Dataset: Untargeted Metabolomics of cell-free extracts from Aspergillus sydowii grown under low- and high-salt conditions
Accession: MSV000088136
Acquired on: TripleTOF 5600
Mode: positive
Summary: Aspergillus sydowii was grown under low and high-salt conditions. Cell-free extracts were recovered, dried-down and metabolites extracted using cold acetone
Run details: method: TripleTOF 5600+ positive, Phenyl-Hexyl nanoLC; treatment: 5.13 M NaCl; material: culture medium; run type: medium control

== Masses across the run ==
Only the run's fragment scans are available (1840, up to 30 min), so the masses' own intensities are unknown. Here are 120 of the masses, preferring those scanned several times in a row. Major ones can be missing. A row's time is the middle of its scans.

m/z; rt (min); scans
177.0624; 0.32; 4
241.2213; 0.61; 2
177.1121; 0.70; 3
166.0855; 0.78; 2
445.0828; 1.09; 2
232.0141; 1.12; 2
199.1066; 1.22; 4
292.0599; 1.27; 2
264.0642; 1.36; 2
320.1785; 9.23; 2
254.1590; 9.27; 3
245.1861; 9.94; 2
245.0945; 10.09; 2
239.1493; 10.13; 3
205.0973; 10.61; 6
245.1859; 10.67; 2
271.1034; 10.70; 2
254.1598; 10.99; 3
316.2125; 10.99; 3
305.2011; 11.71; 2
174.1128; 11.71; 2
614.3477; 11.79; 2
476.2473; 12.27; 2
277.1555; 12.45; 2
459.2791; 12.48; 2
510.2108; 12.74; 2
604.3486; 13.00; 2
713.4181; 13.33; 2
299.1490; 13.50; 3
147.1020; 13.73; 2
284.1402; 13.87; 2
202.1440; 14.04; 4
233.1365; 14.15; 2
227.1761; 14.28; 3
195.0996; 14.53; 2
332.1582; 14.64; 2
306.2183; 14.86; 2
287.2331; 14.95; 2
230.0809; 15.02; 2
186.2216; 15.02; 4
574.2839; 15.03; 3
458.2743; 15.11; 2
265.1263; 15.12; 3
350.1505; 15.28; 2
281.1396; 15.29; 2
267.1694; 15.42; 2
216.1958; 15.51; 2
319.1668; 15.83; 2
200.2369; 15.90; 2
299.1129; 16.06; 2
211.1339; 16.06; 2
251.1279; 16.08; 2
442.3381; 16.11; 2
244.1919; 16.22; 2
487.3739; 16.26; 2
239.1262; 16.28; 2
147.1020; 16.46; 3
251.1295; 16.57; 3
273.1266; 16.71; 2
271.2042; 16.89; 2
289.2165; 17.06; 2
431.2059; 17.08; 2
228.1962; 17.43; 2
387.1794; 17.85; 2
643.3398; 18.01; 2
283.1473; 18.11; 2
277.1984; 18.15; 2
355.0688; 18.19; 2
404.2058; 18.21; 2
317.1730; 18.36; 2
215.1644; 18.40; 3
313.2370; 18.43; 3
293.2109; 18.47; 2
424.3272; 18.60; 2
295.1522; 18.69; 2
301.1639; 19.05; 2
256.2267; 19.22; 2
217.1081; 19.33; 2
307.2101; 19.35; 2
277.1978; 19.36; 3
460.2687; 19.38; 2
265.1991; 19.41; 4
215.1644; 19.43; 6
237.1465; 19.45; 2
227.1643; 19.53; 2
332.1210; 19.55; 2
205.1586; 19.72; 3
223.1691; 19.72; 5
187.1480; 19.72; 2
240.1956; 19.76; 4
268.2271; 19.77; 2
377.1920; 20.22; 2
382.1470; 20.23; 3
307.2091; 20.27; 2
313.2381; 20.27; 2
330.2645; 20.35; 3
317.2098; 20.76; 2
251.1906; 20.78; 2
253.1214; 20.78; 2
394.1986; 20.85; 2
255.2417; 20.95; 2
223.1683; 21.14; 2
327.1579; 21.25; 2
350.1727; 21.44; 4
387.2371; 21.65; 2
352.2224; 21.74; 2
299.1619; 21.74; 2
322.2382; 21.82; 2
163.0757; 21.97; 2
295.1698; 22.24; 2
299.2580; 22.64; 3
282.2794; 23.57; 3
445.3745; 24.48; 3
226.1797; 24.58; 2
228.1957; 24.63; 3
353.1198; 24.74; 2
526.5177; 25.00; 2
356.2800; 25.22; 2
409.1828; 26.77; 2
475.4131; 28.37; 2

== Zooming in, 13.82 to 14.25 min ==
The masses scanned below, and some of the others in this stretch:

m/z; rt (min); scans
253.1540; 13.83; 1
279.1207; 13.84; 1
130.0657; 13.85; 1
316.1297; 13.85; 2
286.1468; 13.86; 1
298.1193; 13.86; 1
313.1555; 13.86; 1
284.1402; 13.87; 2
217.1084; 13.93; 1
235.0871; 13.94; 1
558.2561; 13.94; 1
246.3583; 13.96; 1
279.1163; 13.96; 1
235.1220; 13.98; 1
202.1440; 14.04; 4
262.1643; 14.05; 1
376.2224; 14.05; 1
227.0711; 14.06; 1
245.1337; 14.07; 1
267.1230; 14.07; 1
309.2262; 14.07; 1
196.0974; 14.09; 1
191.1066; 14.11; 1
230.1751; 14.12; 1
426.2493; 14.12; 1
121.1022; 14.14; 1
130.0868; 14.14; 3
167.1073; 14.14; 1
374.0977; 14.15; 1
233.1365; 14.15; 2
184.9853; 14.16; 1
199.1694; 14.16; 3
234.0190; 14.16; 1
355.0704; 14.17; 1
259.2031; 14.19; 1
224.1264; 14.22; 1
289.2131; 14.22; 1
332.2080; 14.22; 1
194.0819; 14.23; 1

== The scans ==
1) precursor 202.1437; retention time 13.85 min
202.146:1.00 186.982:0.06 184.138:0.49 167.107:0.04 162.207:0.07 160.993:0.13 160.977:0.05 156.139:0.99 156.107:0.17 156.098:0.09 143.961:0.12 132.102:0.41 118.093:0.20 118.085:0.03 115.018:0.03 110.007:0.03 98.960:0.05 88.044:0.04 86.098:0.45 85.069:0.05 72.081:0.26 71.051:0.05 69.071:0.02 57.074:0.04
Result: Ion C10H20NO3+, likely [M+H]+ of C10H19NO3; structure open. This scan alone may not settle the call.
Peak formulas, by exact mass:
- 71.051 = C4H7O+
- 72.081 = C4H10N+
- 132.102 = C6H14NO2+ (C4H6O lost)
- 156.139 = C9H18NO+ (CH2O2 lost)
- 202.146 = precursor

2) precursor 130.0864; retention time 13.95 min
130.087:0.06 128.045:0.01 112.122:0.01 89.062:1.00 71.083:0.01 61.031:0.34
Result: Best ion formula, uncertain: C6H12NO2+. This scan alone may not settle the call. Some main peaks are unassigned, so the spectrum may be mixed.

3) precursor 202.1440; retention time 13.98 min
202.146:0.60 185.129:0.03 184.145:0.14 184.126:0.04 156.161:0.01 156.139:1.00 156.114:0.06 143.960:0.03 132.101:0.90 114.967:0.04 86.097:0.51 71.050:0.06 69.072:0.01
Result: Ion C10H20NO3+, likely [M+H]+ of C10H19NO3; structure open. Likely class: Carboxylic acids and derivatives.
Peak formulas, by exact mass:
- 71.050 = C4H7O+
- 86.097 = C5H12N+
- 132.101 = C6H14NO2+ (C4H6O lost)
- 156.139 = C9H18NO+ (CH2O2 lost)
- 202.146 = precursor
Chance of each structure for C10H19NO3 [M+H]+:
- 3-methyl-2-(2-methylpropanoylamino)pentanoic acid, CCC(C)C(NC(=O)C(C)C)C(=O)O, p=0.06
- C4:0 N-Acyl Leucine, CCCC(=O)NC(CC(C)C)C(=O)O, p=0.04
- something else, p=0.90

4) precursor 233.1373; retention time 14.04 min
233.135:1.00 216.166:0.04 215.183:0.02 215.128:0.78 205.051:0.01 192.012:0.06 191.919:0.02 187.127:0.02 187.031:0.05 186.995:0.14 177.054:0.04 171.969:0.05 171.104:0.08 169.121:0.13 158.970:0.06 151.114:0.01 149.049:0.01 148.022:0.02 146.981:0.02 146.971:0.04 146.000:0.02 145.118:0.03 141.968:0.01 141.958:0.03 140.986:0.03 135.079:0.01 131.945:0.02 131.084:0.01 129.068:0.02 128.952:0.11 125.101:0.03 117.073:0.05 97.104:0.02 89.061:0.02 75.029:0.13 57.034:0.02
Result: Neutral losses: H2O to 215.128, CH2O2 + H2O to 169.121. Candidate ion formulas, none certain: C11H21O5+ 0.12. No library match.

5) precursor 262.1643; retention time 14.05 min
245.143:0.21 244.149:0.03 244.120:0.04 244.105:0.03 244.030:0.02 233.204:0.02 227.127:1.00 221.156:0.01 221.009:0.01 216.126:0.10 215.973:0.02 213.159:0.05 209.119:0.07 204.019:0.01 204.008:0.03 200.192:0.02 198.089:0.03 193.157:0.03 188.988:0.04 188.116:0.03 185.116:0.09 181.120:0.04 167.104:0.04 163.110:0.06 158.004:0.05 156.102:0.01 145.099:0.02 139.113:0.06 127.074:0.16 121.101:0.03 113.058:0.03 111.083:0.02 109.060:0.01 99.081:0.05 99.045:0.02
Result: Best ion formula, uncertain: C12H24NO5+.
Peak formulas, by exact mass:
- 99.081 = C6H11O+
- 127.074 = C7H11O2+
- 139.113 = C9H15O+
- 185.116 = C10H17O3+ (C2H7NO2 lost)
- 209.119 = C12H17O3+ (2 H2O + NH3 lost)
- 216.126 = C10H18NO4+ (C2H6O lost)
- 227.127 = C12H19O4+ (H2O + NH3 lost)

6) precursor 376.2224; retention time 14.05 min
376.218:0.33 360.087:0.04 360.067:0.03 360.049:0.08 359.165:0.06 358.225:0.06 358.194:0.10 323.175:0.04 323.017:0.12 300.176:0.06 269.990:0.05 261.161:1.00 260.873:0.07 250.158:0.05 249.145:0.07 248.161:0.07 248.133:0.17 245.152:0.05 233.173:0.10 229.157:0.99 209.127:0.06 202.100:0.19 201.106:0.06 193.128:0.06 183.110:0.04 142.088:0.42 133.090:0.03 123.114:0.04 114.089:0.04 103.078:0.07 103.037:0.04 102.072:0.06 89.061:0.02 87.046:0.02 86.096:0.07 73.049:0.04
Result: Ion C20H30N3O4+, likely [M+H]+ of C20H29N3O4; structure open.
Peak formulas, by exact mass:
- 86.096 = C5H12N+
- 142.088 = C7H12NO2+
- 209.127 = C11H17N2O2+
- 229.157 = C11H21N2O3+
- 245.152 = C11H21N2O4+
- 248.161 = C10H22N3O4+
- 250.158 = C18H20N+
- 261.161 = C15H21N2O2+
Chance of each structure for C20H29N3O4 [M+H]+:
- CC(C)C(C(=O)N1CCCC1C(=O)O)N(C)C(=O)C(N)Cc1ccccc1 (in silico), p=0.20
- something else, p=0.80

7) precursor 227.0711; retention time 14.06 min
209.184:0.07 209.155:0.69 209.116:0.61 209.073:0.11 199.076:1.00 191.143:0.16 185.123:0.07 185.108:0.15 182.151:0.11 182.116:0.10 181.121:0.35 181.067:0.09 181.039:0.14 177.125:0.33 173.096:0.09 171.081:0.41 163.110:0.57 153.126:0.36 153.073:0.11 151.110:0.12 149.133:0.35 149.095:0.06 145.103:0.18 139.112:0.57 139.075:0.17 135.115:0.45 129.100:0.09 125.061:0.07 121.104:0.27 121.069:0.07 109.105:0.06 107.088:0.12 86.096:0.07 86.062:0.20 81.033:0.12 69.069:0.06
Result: Neutral losses: CO to 199.076. Small ions: 86.096 C5H12N+, 69.069 C5H9+. No formula scored well. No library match.

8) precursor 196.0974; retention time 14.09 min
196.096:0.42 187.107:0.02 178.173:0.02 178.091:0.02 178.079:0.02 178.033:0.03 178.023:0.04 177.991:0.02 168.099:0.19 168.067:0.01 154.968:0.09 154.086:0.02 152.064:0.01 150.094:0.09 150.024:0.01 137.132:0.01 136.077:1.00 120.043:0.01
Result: Best ion formula, uncertain: C10H14NO3+. This ion alone may not settle the call.

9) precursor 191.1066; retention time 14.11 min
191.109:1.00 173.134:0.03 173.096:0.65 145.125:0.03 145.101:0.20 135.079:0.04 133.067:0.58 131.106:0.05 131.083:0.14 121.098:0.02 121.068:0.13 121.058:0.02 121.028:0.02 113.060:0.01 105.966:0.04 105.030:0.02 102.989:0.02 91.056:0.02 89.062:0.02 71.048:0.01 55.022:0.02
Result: Best ion formula, uncertain: C12H15O2+. This scan alone may not settle the call.
Peak formulas, by exact mass:
- 145.101 = C11H13+ (CH2O2 lost)
- 173.096 = C12H13O+ (H2O lost)
- 191.109 = precursor
Chance of each structure for C12H14O2 [M+H]+:
- CC12CCC(Cc3ccc(O)cc31)O2, p=0.12
- CC12CCC(Cc3cc(O)ccc31)O2, p=0.08
- Butylphthalide, CCCCC1OC(=O)c2ccccc21, p=0.05
- something else, p=0.75

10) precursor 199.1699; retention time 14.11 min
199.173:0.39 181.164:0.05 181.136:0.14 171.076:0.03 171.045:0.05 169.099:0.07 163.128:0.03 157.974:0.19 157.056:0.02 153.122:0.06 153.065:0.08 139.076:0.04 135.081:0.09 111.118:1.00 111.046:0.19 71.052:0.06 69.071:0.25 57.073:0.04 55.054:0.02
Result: Best ion formula, uncertain: C12H23O2+. This scan alone may not settle the call.
Peak formulas, by exact mass:
- 69.071 = C5H9+
- 111.118 = C8H15+ (C4H8O2 lost)
Chance of each structure:
- 1-Octen-3-yl butyrate, C=CC(CCCCC)OC(=O)CCC as [M+H]+, p=0.11
- CC(C)C(=O)OCC(C)(C)C(O)C(C)C as [M+H-H2O]+, p=0.03
- something else, p=0.86

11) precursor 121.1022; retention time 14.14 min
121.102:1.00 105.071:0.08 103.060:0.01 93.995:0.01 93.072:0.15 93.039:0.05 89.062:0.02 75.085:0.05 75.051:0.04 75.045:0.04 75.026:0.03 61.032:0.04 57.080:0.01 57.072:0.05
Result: Best ion formula, uncertain: C9H13+. May be an in-source fragment.

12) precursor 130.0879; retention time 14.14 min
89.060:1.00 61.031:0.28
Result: Composition C6H12NO2+; not identified further.
Peak formulas, by exact mass:
- 89.060 = C4H9O2+ (C2H3N lost)

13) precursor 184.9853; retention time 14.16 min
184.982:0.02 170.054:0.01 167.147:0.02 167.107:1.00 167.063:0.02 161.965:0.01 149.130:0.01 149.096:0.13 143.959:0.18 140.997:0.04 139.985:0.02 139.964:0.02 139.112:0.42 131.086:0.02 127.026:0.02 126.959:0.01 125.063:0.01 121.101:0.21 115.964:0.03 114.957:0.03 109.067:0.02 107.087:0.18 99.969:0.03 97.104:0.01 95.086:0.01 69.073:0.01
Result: Likely inorganic or metal-containing ion. This scan alone may not settle the call.

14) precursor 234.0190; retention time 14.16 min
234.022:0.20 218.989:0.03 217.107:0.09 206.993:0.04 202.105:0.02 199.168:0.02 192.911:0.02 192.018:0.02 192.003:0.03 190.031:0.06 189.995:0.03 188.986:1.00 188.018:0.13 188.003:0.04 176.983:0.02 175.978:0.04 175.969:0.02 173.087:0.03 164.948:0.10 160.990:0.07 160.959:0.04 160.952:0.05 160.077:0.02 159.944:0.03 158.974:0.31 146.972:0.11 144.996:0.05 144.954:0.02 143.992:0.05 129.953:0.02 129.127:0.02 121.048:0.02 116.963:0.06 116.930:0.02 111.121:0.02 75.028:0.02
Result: Likely inorganic or metal-containing ion. This scan alone may not settle the call.

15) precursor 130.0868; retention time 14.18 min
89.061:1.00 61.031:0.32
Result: Composition C6H12NO2+; not identified further.
Peak formulas, by exact mass:
- 89.061 = C4H9O2+ (C2H3N lost)

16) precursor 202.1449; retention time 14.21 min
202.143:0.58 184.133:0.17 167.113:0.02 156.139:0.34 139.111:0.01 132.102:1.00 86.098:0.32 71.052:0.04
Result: Ion C10H20NO3+, likely [M+H]+ of C10H19NO3; structure open. Likely class: Carboxylic acids and derivatives.
Peak formulas, by exact mass:
- 86.098 = C5H12N+
- 132.102 = C6H14NO2+ (C4H6O lost)
- 156.139 = C9H18NO+ (CH2O2 lost)
- 184.133 = C10H18NO2+ (H2O lost)
- 202.143 = precursor
Chance of each structure for C10H19NO3 [M+H]+:
- 3-methyl-2-(2-methylpropanoylamino)pentanoic acid, CCC(C)C(NC(=O)C(C)C)C(=O)O, p=0.06
- C4:0 N-Acyl Leucine, CCCC(=O)NC(CC(C)C)C(=O)O, p=0.04
- something else, p=0.90

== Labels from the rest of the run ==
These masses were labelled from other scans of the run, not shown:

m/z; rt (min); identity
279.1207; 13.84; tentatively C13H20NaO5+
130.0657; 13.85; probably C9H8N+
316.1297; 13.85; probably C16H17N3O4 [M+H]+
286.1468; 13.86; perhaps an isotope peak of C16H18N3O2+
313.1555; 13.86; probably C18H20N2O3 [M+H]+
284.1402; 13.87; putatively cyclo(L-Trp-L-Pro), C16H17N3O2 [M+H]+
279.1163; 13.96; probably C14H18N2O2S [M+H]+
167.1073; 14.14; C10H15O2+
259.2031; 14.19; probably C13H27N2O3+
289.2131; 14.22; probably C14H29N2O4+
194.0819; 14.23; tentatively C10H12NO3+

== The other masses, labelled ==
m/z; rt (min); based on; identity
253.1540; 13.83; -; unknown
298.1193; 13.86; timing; probably [M+H-H2O]+ of the molecule that gives 316.1297 (C16H17N3O4)
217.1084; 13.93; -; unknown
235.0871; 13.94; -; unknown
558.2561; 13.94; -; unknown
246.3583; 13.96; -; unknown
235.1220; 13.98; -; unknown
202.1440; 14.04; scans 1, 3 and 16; probably C10H19NO3 [M+H]+
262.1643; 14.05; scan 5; tentatively C12H24NO5+
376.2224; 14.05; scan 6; probably C20H29N3O4 [M+H]+
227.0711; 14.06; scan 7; unknown
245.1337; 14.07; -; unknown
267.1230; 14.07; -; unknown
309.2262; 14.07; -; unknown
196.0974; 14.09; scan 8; tentatively C10H14NO3+
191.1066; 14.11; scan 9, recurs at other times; tentatively C12H15O2+ (perhaps background, or a peak's tail)
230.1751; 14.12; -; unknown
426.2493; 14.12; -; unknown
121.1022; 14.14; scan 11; tentatively C9H13+
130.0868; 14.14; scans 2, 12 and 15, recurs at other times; tentatively C6H12NO2+ (the spectrum may be mixed) (perhaps background, or a peak's tail)
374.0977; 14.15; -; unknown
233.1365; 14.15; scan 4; unknown
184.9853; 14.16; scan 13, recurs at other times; probably an inorganic or metal-containing ion (perhaps background, or a peak's tail)
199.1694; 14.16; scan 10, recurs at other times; tentatively C12H23O2+ (perhaps background, or a peak's tail)
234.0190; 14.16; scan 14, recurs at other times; probably an inorganic or metal-containing ion (perhaps background, or a peak's tail)
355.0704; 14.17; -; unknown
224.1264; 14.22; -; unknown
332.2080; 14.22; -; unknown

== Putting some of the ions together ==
- At 13.85 min, 2 masses probably come from one molecule, C16H17N3O4: 316.1297 [M+H]+ and 298.1193 [M+H-H2O]+.